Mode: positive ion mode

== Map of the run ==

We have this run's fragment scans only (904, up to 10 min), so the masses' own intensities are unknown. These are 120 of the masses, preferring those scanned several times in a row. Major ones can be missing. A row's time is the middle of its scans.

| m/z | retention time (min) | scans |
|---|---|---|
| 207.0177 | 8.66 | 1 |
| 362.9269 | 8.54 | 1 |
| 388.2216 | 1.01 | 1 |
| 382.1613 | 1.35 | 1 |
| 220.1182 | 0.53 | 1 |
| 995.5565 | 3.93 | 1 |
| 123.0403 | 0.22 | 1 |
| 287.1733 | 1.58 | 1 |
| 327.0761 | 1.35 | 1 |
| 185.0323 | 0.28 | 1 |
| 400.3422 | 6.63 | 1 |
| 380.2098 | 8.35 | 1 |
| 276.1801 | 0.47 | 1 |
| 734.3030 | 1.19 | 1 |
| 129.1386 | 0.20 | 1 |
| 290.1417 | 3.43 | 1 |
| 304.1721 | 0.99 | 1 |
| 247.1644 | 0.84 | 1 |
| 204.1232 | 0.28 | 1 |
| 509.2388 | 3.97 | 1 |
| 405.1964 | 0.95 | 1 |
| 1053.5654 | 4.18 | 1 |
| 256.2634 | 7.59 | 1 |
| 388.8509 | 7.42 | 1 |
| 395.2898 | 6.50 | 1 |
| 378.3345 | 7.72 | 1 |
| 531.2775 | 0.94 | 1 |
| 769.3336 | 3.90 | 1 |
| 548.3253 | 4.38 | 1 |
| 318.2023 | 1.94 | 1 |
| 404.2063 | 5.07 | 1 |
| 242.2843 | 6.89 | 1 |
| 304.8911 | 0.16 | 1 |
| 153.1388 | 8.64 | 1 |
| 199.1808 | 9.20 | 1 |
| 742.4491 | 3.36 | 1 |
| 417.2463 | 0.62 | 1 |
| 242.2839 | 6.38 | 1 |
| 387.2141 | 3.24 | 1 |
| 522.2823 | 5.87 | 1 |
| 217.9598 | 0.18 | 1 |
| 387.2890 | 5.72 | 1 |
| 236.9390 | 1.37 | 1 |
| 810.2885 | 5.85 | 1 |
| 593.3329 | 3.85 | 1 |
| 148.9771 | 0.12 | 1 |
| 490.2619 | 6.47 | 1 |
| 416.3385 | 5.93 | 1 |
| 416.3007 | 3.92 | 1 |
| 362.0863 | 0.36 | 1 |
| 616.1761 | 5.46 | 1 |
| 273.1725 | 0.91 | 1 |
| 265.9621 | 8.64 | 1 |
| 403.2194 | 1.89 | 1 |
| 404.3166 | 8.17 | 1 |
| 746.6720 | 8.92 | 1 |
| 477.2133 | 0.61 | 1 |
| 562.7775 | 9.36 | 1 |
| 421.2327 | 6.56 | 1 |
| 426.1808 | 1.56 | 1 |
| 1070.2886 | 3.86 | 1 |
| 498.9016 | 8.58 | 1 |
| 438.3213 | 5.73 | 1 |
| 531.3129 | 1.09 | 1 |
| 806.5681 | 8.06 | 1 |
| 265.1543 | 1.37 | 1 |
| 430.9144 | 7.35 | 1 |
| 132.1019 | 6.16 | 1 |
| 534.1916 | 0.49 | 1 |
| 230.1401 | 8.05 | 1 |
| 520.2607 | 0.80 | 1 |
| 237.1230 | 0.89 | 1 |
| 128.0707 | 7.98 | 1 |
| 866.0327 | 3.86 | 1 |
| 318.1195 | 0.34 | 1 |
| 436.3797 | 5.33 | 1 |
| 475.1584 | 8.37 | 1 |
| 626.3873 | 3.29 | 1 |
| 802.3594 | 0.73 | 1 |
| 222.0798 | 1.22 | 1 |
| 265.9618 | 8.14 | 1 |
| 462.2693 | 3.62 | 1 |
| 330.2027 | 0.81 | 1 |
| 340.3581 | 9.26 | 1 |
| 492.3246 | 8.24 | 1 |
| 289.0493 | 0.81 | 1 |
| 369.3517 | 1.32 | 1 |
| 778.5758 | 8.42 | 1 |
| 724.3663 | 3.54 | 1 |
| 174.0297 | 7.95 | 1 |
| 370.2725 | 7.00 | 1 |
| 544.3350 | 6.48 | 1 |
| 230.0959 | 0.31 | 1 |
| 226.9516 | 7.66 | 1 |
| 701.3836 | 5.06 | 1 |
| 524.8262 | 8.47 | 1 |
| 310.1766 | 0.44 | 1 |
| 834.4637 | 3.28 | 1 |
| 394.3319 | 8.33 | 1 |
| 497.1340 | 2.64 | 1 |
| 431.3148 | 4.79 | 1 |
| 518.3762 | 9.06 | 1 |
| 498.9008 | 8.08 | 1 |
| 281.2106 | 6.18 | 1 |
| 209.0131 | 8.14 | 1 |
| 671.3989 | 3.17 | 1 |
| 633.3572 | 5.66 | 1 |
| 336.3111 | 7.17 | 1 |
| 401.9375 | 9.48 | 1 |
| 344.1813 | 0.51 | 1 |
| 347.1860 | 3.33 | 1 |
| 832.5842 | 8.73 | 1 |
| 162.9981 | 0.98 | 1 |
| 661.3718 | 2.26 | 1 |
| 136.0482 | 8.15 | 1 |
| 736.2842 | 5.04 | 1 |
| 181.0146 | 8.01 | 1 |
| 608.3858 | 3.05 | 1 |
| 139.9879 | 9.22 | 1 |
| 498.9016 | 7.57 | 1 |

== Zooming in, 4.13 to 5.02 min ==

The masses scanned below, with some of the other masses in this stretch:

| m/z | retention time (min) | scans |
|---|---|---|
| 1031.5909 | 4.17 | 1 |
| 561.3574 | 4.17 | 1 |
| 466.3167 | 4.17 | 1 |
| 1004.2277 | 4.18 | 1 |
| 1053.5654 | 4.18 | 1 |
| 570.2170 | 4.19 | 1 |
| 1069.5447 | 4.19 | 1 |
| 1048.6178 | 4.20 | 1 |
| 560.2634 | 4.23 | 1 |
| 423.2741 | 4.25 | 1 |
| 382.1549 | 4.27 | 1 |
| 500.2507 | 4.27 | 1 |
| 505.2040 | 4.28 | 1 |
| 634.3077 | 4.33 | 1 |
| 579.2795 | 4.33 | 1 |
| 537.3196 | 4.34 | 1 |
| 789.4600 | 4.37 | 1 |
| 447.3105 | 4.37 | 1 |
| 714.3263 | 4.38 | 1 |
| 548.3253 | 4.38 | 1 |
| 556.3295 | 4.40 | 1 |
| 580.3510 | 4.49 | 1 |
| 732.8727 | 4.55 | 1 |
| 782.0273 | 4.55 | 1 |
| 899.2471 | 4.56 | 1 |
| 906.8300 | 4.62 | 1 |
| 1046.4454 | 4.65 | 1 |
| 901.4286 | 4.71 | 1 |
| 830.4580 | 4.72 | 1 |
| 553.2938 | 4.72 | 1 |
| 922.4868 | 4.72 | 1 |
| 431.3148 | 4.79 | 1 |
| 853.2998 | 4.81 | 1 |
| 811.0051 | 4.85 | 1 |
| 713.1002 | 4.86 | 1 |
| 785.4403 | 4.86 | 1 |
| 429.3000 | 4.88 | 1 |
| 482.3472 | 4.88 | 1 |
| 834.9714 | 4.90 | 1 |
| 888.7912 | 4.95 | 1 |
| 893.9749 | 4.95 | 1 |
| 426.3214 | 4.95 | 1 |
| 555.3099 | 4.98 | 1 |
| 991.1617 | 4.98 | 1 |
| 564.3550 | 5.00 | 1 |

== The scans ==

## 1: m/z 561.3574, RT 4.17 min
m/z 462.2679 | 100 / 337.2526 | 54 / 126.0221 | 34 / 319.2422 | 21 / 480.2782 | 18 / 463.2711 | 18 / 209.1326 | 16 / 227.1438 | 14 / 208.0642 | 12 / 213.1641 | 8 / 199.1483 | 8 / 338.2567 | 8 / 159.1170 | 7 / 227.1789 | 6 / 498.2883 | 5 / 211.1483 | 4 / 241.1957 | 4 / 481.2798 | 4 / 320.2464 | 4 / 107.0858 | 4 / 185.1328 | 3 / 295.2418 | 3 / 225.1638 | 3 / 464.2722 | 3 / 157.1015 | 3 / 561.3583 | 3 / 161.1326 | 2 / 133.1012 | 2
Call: C28H53N2O7S+; most likely C28H49NO7S as [M+NH4]+. No structure assigned.
Peaks: 561.3583: C28H53N2O7S+ precursor; 498.2883: C26H44NO6S+; 480.2782: C26H42NO5S+; 462.2679: C26H40NO4S+; 337.2526: C16H37N2O3S+; 319.2422: C16H35N2O2S+; 227.1789: C17H23+; 227.1438: C16H19O+; 213.1641: C16H21+; 211.1483: C16H19+; 208.0642: C7H14NO4S+; 199.1483: C15H19+; 159.1170: C12H15+; 126.0221: C2H8NO3S+

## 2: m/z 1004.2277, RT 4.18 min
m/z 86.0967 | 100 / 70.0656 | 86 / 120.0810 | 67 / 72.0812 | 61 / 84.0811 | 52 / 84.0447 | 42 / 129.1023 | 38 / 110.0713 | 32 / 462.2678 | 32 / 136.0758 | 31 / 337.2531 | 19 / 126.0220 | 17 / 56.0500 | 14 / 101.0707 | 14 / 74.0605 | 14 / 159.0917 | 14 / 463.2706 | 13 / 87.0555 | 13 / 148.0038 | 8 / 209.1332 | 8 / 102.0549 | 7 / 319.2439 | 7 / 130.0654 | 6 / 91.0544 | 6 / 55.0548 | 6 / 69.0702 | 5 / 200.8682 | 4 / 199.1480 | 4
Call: By mass alone: 159.0917 C10H11N2+, 136.0758 C8H10NO+, 130.0654 C9H8N+, 129.1023 C6H13N2O+, 120.0810 C8H10N+, 110.0713 C5H8N3+, 102.0549 C4H8NO2+, 101.0707 C4H9N2O+, 91.0544 C7H7+, 87.0555 C3H7N2O+, 86.0967 C5H12N+, 84.0811 C5H10N+, 84.0447 C4H6NO+, 74.0605 C3H8NO+, 72.0812 C4H10N+, 70.0656 C4H8N+, 56.0500 C3H6N+, 55.0548 C4H7+. Possible markers: 136.0758 (tyrosine immonium), 120.0810 (phenylalanine immonium), 110.0713 (histidine immonium). Formula: undetermined. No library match.

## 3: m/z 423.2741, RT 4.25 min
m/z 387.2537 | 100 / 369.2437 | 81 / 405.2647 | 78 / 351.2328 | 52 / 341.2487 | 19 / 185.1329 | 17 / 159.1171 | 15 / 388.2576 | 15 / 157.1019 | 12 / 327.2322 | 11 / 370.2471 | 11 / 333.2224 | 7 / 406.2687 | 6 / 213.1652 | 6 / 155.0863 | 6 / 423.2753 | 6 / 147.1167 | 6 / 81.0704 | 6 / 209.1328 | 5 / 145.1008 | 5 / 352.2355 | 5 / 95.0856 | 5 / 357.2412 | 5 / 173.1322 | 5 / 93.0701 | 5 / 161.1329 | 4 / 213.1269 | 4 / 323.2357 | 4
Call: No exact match. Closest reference: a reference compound, CC(CCC(=O)O)C1CCC2C3C(=O)C(=O)C4CC(O)CCC4(C)C3CCC12C ([M+H]+ 405.2636), shifted by +18.0106 (+H2O). That gives C24H39O6+. Treat the relationship as a lead only.
Peaks: 423.2753: C24H39O6+ precursor; 405.2647: C24H37O5+ (H2O lost); 387.2537: C24H35O4+ (2 H2O lost); 369.2437: C24H33O3+ (3 H2O lost); 351.2328: C24H31O2+; 341.2487: C23H33O2+; 333.2224: C24H29O+

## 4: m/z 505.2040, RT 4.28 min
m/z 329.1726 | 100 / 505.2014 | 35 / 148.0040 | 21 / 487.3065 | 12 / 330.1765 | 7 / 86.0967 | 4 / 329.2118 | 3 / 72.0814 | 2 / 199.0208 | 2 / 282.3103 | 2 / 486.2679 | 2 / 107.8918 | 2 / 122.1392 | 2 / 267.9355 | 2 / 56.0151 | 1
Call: C24H34NaO10+; most likely C24H34O10 as [M+Na]+. No structure assigned.
Peaks: 505.2014: C24H34NaO10+ precursor; 329.1726: C18H26NaO4+

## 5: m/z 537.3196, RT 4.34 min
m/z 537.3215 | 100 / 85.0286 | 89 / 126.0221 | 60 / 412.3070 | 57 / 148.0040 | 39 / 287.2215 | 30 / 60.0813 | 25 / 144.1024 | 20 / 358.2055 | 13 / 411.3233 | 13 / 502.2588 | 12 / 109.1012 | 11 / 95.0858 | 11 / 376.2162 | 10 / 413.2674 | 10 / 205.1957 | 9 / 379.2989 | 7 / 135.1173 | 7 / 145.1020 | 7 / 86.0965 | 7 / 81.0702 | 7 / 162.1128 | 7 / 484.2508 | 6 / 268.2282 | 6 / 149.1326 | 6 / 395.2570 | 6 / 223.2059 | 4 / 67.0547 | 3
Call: C25H49N2O8S+; most likely C25H48N2O8S as [M+H]+. No structure assigned. Class: Fatty Acyls.
Peaks: 537.3215: C25H49N2O8S+ precursor; 413.2674: C18H41N2O6S+; 412.3070: C23H42NO5+; 411.3233: C23H43N2O4+; 395.2570: C18H39N2O5S+; 379.2989: C19H43N2O3S+; 376.2162: C18H34NO5S+; 358.2055: C18H32NO4S+; 287.2215: C16H31O4+; 268.2282: C16H30NO2+; 223.2059: C15H27O+; 205.1957: C15H25+; 162.1128: C7H16NO3+; 149.1326: C11H17+; 145.1020: C11H13+; 144.1024: C7H14NO2+; 135.1173: C10H15+; 126.0221: C2H8NO3S+; 109.1012: C8H13+; 95.0858: C7H11+; 86.0965: C5H12N+; 85.0286: C4H5O2+; 81.0702: C6H9+; 60.0813: C3H10N+
Chance of each structure for C25H48N2O8S [M+H]+: 0.21 C[N+](C)(C)CC(CC(=O)[O-])OC(=O)CCCCCCCCCCCCCCC(=O)NCCS(=O)(=O)O (in silico); 0.79 not listed

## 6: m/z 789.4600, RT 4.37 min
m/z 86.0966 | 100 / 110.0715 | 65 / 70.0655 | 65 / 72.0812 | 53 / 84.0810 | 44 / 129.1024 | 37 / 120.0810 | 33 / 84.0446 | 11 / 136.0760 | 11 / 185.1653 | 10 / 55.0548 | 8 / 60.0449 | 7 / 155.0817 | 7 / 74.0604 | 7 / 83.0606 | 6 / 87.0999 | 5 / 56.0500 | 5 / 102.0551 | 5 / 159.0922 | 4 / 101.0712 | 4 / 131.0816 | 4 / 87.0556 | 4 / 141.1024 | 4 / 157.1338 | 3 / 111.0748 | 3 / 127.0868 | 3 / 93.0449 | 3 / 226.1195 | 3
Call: By mass alone: 155.0817 C7H11N2O2+, 136.0760 C8H10NO+, 129.1024 C6H13N2O+, 120.0810 C8H10N+, 110.0715 C5H8N3+, 86.0966 C5H12N+, 84.0810 C5H10N+, 84.0446 C4H6NO+, 83.0606 C4H7N2+, 74.0604 C3H8NO+, 72.0812 C4H10N+, 70.0655 C4H8N+, 60.0449 C2H6NO+, 56.0500 C3H6N+, 55.0548 C4H7+. Possible markers: 120.0810 (phenylalanine immonium), 110.0715 (histidine immonium), 86.0966 (leucine or isoleucine immonium). Formula: undetermined. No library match.

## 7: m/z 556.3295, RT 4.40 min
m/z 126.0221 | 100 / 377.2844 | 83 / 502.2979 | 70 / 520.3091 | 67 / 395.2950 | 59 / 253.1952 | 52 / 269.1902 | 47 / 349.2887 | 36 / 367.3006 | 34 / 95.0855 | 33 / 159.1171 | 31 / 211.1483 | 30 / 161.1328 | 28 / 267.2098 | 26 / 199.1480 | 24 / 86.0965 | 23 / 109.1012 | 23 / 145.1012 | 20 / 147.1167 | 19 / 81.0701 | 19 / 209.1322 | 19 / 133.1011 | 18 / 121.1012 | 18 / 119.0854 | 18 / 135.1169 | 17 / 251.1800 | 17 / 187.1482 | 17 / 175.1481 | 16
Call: C29H50NO7S+; most likely C29H49NO7S as [M+H]+. No structure assigned. Class: Steroids and steroid derivatives.
Peaks: 520.3091: C29H46NO5S+ (2 H2O lost); 502.2979: C29H44NO4S+ (3 H2O lost); 395.2950: C27H39O2+; 377.2844: C27H37O+; 367.3006: C26H39O+; 349.2887: C26H37+; 269.1902: C19H25O+; 267.2098: C20H27+; 253.1952: C19H25+; 251.1800: C19H23+; 211.1483: C16H19+; 209.1322: C16H17+; 199.1480: C15H19+; 187.1482: C14H19+; 175.1481: C13H19+; 161.1328: C12H17+; 159.1171: C12H15+; 147.1167: C11H15+; 145.1012: C11H13+; 135.1169: C10H15+; 133.1011: C10H13+; 126.0221: C2H8NO3S+; 121.1012: C9H13+; 119.0854: C9H11+; 109.1012: C8H13+; 95.0855: C7H11+; 86.0965: C5H12N+; 81.0701: C6H9+

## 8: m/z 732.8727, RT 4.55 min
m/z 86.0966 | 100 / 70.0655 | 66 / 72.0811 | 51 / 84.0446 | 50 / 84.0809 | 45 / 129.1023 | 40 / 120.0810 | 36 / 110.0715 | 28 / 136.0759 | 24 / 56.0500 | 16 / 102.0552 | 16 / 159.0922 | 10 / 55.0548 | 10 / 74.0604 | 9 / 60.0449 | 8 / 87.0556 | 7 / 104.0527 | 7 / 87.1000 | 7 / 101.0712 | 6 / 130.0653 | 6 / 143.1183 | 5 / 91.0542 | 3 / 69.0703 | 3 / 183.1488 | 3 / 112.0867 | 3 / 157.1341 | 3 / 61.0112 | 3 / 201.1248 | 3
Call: By mass alone: 159.0922 C10H11N2+, 143.1183 C7H15N2O+, 136.0759 C8H10NO+, 130.0653 C9H8N+, 129.1023 C6H13N2O+, 120.0810 C8H10N+, 110.0715 C5H8N3+, 102.0552 C4H8NO2+, 101.0712 C4H9N2O+, 87.0556 C3H7N2O+, 86.0966 C5H12N+, 84.0809 C5H10N+, 84.0446 C4H6NO+, 74.0604 C3H8NO+, 72.0811 C4H10N+, 70.0655 C4H8N+, 60.0449 C2H6NO+, 56.0500 C3H6N+, 55.0548 C4H7+. Possible markers: 136.0759 (tyrosine immonium), 120.0810 (phenylalanine immonium), 110.0715 (histidine immonium). Formula: undetermined. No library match.

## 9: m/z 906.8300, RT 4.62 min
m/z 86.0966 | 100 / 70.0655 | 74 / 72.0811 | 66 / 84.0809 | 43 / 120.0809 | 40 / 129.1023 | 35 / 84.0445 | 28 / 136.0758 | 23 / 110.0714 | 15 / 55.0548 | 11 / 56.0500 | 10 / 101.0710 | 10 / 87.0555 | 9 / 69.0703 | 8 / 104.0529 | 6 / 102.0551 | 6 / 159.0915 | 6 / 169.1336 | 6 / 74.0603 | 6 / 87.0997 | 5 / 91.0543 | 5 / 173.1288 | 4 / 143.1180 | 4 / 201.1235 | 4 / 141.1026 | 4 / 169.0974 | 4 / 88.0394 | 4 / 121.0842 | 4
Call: By mass alone: 169.1336 C9H17N2O+, 159.0915 C10H11N2+, 136.0758 C8H10NO+, 129.1023 C6H13N2O+, 120.0809 C8H10N+, 110.0714 C5H8N3+, 102.0551 C4H8NO2+, 101.0710 C4H9N2O+, 87.0555 C3H7N2O+, 86.0966 C5H12N+, 84.0809 C5H10N+, 84.0445 C4H6NO+, 74.0603 C3H8NO+, 72.0811 C4H10N+, 70.0655 C4H8N+, 69.0703 C5H9+, 56.0500 C3H6N+, 55.0548 C4H7+. Possible markers: 136.0758 (tyrosine immonium), 120.0809 (phenylalanine immonium), 110.0714 (histidine immonium). Formula: undetermined. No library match.

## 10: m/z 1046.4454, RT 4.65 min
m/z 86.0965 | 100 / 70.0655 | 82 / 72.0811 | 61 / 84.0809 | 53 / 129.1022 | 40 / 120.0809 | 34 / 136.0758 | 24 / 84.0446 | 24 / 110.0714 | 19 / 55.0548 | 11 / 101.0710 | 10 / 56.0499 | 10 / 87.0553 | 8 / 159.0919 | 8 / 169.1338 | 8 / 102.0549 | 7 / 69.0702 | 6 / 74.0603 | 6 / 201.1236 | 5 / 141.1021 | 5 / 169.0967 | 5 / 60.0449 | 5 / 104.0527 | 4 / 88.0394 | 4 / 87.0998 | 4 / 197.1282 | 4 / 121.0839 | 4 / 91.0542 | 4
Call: By mass alone: 169.1338 C9H17N2O+, 159.0919 C10H11N2+, 136.0758 C8H10NO+, 129.1022 C6H13N2O+, 120.0809 C8H10N+, 110.0714 C5H8N3+, 102.0549 C4H8NO2+, 101.0710 C4H9N2O+, 87.0553 C3H7N2O+, 86.0965 C5H12N+, 84.0809 C5H10N+, 84.0446 C4H6NO+, 74.0603 C3H8NO+, 72.0811 C4H10N+, 70.0655 C4H8N+, 69.0702 C5H9+, 56.0499 C3H6N+, 55.0548 C4H7+. Possible markers: 136.0758 (tyrosine immonium), 120.0809 (phenylalanine immonium), 110.0714 (histidine immonium). Formula: undetermined. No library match.

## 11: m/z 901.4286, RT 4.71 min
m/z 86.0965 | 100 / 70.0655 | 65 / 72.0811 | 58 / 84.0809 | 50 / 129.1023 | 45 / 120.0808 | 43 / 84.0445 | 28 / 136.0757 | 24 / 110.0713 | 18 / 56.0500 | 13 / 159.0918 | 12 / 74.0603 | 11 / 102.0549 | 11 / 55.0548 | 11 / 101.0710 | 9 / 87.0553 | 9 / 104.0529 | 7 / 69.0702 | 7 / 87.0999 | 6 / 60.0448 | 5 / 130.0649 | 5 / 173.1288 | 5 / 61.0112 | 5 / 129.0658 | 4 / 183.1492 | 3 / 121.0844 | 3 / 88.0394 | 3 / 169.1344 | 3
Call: By mass alone: 159.0918 C10H11N2+, 136.0757 C8H10NO+, 130.0649 C9H8N+, 129.1023 C6H13N2O+, 120.0808 C8H10N+, 110.0713 C5H8N3+, 102.0549 C4H8NO2+, 101.0710 C4H9N2O+, 87.0553 C3H7N2O+, 86.0965 C5H12N+, 84.0809 C5H10N+, 84.0445 C4H6NO+, 74.0603 C3H8NO+, 72.0811 C4H10N+, 70.0655 C4H8N+, 69.0702 C5H9+, 60.0448 C2H6NO+, 56.0500 C3H6N+, 55.0548 C4H7+. Possible markers: 136.0757 (tyrosine immonium), 120.0808 (phenylalanine immonium), 110.0713 (histidine immonium). Formula: undetermined. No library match.

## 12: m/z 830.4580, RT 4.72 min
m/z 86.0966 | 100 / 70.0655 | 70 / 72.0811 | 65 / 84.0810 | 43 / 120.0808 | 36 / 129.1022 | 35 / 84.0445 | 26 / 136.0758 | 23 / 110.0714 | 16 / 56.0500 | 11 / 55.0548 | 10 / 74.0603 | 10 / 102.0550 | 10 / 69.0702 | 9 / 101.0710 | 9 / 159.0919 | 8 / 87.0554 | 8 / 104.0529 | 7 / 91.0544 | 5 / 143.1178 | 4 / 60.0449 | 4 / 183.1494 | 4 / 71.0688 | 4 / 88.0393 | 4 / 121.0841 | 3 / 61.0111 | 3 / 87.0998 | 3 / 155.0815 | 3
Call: By mass alone: 159.0919 C10H11N2+, 136.0758 C8H10NO+, 129.1022 C6H13N2O+, 120.0808 C8H10N+, 110.0714 C5H8N3+, 102.0550 C4H8NO2+, 101.0710 C4H9N2O+, 87.0554 C3H7N2O+, 86.0966 C5H12N+, 84.0810 C5H10N+, 84.0445 C4H6NO+, 74.0603 C3H8NO+, 72.0811 C4H10N+, 70.0655 C4H8N+, 69.0702 C5H9+, 56.0500 C3H6N+, 55.0548 C4H7+. Possible markers: 136.0758 (tyrosine immonium), 120.0808 (phenylalanine immonium), 110.0714 (histidine immonium). Formula: undetermined. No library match.

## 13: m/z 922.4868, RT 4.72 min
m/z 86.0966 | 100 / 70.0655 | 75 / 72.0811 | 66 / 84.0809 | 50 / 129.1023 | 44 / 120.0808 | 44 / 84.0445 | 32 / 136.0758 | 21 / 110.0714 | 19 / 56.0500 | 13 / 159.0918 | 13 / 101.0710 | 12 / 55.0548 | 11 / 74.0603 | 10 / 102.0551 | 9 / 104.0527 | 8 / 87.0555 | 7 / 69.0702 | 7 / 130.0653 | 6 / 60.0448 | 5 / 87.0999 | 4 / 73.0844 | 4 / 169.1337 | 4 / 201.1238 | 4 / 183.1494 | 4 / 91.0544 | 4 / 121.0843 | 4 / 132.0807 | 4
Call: By mass alone: 159.0918 C10H11N2+, 136.0758 C8H10NO+, 130.0653 C9H8N+, 129.1023 C6H13N2O+, 120.0808 C8H10N+, 110.0714 C5H8N3+, 102.0551 C4H8NO2+, 101.0710 C4H9N2O+, 87.0555 C3H7N2O+, 86.0966 C5H12N+, 84.0809 C5H10N+, 84.0445 C4H6NO+, 74.0603 C3H8NO+, 72.0811 C4H10N+, 70.0655 C4H8N+, 69.0702 C5H9+, 56.0500 C3H6N+, 55.0548 C4H7+. Possible markers: 136.0758 (tyrosine immonium), 120.0808 (phenylalanine immonium), 110.0714 (histidine immonium). Formula: undetermined. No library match.

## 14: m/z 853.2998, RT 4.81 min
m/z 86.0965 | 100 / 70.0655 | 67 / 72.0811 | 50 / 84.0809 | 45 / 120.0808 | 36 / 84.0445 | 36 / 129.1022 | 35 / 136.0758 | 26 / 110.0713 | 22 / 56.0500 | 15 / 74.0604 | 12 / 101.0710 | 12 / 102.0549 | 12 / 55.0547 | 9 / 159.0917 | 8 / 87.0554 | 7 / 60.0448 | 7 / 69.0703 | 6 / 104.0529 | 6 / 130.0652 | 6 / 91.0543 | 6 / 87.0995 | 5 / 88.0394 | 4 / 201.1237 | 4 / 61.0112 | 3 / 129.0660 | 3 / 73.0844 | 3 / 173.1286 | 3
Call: By mass alone: 159.0917 C10H11N2+, 136.0758 C8H10NO+, 130.0652 C9H8N+, 129.1022 C6H13N2O+, 120.0808 C8H10N+, 110.0713 C5H8N3+, 102.0549 C4H8NO2+, 101.0710 C4H9N2O+, 91.0543 C7H7+, 87.0554 C3H7N2O+, 86.0965 C5H12N+, 84.0809 C5H10N+, 84.0445 C4H6NO+, 74.0604 C3H8NO+, 72.0811 C4H10N+, 70.0655 C4H8N+, 69.0703 C5H9+, 60.0448 C2H6NO+, 56.0500 C3H6N+, 55.0547 C4H7+. Possible markers: 136.0758 (tyrosine immonium), 120.0808 (phenylalanine immonium), 110.0713 (histidine immonium). Formula: undetermined. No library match.

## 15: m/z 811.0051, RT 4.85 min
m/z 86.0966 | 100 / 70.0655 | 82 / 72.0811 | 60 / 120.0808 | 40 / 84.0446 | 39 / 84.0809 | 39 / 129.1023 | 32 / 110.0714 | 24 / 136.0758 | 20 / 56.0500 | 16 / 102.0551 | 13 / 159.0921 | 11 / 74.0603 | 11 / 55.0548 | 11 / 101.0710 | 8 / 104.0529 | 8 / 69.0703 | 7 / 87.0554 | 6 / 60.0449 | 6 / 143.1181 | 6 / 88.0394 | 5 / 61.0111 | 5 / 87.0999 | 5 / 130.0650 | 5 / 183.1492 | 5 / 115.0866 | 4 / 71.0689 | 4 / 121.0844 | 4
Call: By mass alone: 159.0921 C10H11N2+, 143.1181 C7H15N2O+, 136.0758 C8H10NO+, 129.1023 C6H13N2O+, 120.0808 C8H10N+, 110.0714 C5H8N3+, 102.0551 C4H8NO2+, 101.0710 C4H9N2O+, 88.0394 C3H6NO2+, 87.0554 C3H7N2O+, 86.0966 C5H12N+, 84.0809 C5H10N+, 84.0446 C4H6NO+, 74.0603 C3H8NO+, 72.0811 C4H10N+, 70.0655 C4H8N+, 69.0703 C5H9+, 60.0449 C2H6NO+, 56.0500 C3H6N+, 55.0548 C4H7+. Possible markers: 136.0758 (tyrosine immonium), 120.0808 (phenylalanine immonium), 110.0714 (histidine immonium). Formula: undetermined. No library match.

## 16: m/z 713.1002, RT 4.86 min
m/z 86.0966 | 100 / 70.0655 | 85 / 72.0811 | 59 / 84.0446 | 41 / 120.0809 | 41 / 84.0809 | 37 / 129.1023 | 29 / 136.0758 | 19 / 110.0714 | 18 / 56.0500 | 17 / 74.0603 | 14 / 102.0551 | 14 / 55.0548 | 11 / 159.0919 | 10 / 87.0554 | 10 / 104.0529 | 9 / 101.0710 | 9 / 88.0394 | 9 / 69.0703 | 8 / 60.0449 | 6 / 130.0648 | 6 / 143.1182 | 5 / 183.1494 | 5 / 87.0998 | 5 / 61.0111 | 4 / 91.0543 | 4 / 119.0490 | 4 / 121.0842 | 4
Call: By mass alone: 159.0919 C10H11N2+, 136.0758 C8H10NO+, 130.0648 C9H8N+, 129.1023 C6H13N2O+, 120.0809 C8H10N+, 110.0714 C5H8N3+, 102.0551 C4H8NO2+, 101.0710 C4H9N2O+, 88.0394 C3H6NO2+, 87.0554 C3H7N2O+, 86.0966 C5H12N+, 84.0809 C5H10N+, 84.0446 C4H6NO+, 74.0603 C3H8NO+, 72.0811 C4H10N+, 70.0655 C4H8N+, 69.0703 C5H9+, 60.0449 C2H6NO+, 56.0500 C3H6N+, 55.0548 C4H7+. Possible markers: 136.0758 (tyrosine immonium), 120.0809 (phenylalanine immonium), 110.0714 (histidine immonium). Formula: undetermined. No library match.

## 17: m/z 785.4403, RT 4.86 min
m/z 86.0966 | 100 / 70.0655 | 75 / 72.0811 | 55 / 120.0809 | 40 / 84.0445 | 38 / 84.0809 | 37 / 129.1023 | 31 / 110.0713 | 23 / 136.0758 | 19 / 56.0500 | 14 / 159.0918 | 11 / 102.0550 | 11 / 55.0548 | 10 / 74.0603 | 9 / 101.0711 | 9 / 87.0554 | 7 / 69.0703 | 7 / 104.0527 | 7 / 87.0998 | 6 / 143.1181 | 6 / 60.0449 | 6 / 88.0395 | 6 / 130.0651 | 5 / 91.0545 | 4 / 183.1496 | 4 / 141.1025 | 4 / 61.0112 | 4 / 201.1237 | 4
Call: By mass alone: 159.0918 C10H11N2+, 143.1181 C7H15N2O+, 136.0758 C8H10NO+, 129.1023 C6H13N2O+, 120.0809 C8H10N+, 110.0713 C5H8N3+, 102.0550 C4H8NO2+, 101.0711 C4H9N2O+, 88.0395 C3H6NO2+, 87.0554 C3H7N2O+, 86.0966 C5H12N+, 84.0809 C5H10N+, 84.0445 C4H6NO+, 74.0603 C3H8NO+, 72.0811 C4H10N+, 70.0655 C4H8N+, 69.0703 C5H9+, 60.0449 C2H6NO+, 56.0500 C3H6N+, 55.0548 C4H7+. Possible markers: 136.0758 (tyrosine immonium), 120.0809 (phenylalanine immonium), 110.0713 (histidine immonium). Formula: undetermined. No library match.

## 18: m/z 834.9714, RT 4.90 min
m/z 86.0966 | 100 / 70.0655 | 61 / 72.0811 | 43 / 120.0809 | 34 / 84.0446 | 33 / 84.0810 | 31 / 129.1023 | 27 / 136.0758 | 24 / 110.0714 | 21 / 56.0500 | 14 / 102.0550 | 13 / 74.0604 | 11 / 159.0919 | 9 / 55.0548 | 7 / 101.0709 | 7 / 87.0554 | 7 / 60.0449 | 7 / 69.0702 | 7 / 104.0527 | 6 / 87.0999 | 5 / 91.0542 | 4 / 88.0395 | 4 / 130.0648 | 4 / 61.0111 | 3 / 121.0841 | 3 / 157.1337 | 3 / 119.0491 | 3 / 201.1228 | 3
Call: By mass alone: 159.0919 C10H11N2+, 136.0758 C8H10NO+, 129.1023 C6H13N2O+, 120.0809 C8H10N+, 110.0714 C5H8N3+, 102.0550 C4H8NO2+, 101.0709 C4H9N2O+, 87.0554 C3H7N2O+, 86.0966 C5H12N+, 84.0810 C5H10N+, 84.0446 C4H6NO+, 74.0604 C3H8NO+, 72.0811 C4H10N+, 70.0655 C4H8N+, 69.0702 C5H9+, 60.0449 C2H6NO+, 56.0500 C3H6N+, 55.0548 C4H7+. Possible markers: 136.0758 (tyrosine immonium), 120.0809 (phenylalanine immonium), 110.0714 (histidine immonium). Formula: undetermined. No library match.

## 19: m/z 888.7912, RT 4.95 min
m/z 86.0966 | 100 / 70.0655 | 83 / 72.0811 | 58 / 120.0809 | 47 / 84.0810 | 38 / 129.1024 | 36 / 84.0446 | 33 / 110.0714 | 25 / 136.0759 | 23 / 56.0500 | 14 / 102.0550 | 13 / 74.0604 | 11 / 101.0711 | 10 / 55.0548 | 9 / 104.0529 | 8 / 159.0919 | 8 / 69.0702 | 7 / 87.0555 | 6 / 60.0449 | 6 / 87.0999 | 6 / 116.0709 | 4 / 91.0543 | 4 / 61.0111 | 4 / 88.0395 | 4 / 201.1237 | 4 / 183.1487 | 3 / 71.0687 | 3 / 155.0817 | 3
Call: By mass alone: 159.0919 C10H11N2+, 136.0759 C8H10NO+, 129.1024 C6H13N2O+, 120.0809 C8H10N+, 110.0714 C5H8N3+, 102.0550 C4H8NO2+, 101.0711 C4H9N2O+, 87.0555 C3H7N2O+, 86.0966 C5H12N+, 84.0810 C5H10N+, 84.0446 C4H6NO+, 74.0604 C3H8NO+, 72.0811 C4H10N+, 70.0655 C4H8N+, 69.0702 C5H9+, 60.0449 C2H6NO+, 56.0500 C3H6N+, 55.0548 C4H7+. Possible markers: 136.0759 (tyrosine immonium), 120.0809 (phenylalanine immonium), 110.0714 (histidine immonium). Formula: undetermined. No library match.

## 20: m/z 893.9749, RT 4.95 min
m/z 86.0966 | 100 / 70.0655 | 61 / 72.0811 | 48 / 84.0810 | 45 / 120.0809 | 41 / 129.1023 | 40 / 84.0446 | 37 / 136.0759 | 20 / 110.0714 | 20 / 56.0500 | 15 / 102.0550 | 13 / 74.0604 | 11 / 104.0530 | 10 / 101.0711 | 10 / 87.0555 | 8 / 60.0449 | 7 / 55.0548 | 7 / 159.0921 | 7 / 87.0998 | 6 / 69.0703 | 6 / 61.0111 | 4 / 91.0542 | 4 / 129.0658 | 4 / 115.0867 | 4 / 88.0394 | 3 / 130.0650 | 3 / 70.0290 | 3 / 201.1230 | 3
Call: By mass alone: 159.0921 C10H11N2+, 136.0759 C8H10NO+, 129.1023 C6H13N2O+, 120.0809 C8H10N+, 110.0714 C5H8N3+, 102.0550 C4H8NO2+, 101.0711 C4H9N2O+, 87.0555 C3H7N2O+, 86.0966 C5H12N+, 84.0810 C5H10N+, 84.0446 C4H6NO+, 74.0604 C3H8NO+, 72.0811 C4H10N+, 70.0655 C4H8N+, 69.0703 C5H9+, 60.0449 C2H6NO+, 56.0500 C3H6N+, 55.0548 C4H7+. Possible markers: 136.0759 (tyrosine immonium), 120.0809 (phenylalanine immonium), 110.0714 (histidine immonium). Formula: undetermined. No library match.

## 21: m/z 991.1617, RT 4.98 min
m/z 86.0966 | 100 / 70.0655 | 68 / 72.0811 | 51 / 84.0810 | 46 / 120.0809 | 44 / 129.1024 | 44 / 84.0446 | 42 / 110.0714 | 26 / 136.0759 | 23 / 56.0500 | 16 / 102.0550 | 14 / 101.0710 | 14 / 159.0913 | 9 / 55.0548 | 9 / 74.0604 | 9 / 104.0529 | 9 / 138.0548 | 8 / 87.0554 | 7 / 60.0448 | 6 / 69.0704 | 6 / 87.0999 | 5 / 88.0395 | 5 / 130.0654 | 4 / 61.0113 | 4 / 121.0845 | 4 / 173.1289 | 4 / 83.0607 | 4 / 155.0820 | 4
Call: By mass alone: 159.0913 C10H11N2+, 136.0759 C8H10NO+, 129.1024 C6H13N2O+, 120.0809 C8H10N+, 110.0714 C5H8N3+, 102.0550 C4H8NO2+, 101.0710 C4H9N2O+, 87.0554 C3H7N2O+, 86.0966 C5H12N+, 84.0810 C5H10N+, 84.0446 C4H6NO+, 74.0604 C3H8NO+, 72.0811 C4H10N+, 70.0655 C4H8N+, 69.0704 C5H9+, 60.0448 C2H6NO+, 56.0500 C3H6N+, 55.0548 C4H7+. Possible markers: 136.0759 (tyrosine immonium), 120.0809 (phenylalanine immonium), 110.0714 (histidine immonium). Formula: undetermined. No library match.

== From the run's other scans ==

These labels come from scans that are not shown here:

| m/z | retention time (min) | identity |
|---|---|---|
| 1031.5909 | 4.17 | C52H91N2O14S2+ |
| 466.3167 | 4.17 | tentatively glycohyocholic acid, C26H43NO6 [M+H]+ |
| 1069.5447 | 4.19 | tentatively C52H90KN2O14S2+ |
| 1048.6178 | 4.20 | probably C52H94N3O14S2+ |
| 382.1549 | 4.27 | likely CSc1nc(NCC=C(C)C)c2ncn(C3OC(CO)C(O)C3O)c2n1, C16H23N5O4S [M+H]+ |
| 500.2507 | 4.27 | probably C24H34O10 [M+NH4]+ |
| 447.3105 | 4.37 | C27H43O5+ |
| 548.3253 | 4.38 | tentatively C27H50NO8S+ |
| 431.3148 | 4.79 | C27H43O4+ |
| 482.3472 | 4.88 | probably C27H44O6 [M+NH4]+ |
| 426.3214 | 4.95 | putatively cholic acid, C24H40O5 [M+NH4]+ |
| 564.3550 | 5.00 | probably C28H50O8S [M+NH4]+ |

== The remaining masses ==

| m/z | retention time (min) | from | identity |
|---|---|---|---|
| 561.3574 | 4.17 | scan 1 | probably C28H49NO7S [M+NH4]+ |
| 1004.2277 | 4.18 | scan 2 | not assigned |
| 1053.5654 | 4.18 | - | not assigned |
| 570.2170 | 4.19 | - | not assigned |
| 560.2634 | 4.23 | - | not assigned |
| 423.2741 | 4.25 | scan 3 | C24H39O6+ |
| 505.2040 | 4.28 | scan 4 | probably C24H34O10 [M+Na]+ |
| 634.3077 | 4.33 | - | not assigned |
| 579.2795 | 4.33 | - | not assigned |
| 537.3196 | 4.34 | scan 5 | probably C25H48N2O8S [M+H]+ |
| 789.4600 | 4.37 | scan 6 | not assigned |
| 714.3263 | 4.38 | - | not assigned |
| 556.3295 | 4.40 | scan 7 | probably C29H49NO7S [M+H]+ |
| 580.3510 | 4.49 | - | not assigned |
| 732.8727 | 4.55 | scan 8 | not assigned |
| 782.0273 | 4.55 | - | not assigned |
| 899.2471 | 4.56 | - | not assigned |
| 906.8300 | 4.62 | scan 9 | not assigned |
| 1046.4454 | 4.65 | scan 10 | not assigned |
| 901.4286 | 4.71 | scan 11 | not assigned |
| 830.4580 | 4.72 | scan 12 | not assigned |
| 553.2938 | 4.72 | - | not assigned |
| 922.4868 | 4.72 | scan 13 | not assigned |
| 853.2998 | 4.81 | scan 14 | not assigned |
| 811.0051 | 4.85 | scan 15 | not assigned |
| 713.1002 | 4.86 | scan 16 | not assigned |
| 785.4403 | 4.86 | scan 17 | not assigned |
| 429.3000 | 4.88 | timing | probably [M+H-2H2O]+ of the molecule that gives 482.3472 (C27H44O6) |
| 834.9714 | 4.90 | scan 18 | not assigned |
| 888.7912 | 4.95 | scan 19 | not assigned |
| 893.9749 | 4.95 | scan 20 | not assigned |
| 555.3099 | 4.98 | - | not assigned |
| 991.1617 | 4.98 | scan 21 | not assigned |

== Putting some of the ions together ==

- At 4.88 min, 2 masses probably come from one molecule, C27H44O6: 482.3472 [M+NH4]+ and 429.3000 [M+H-2H2O]+.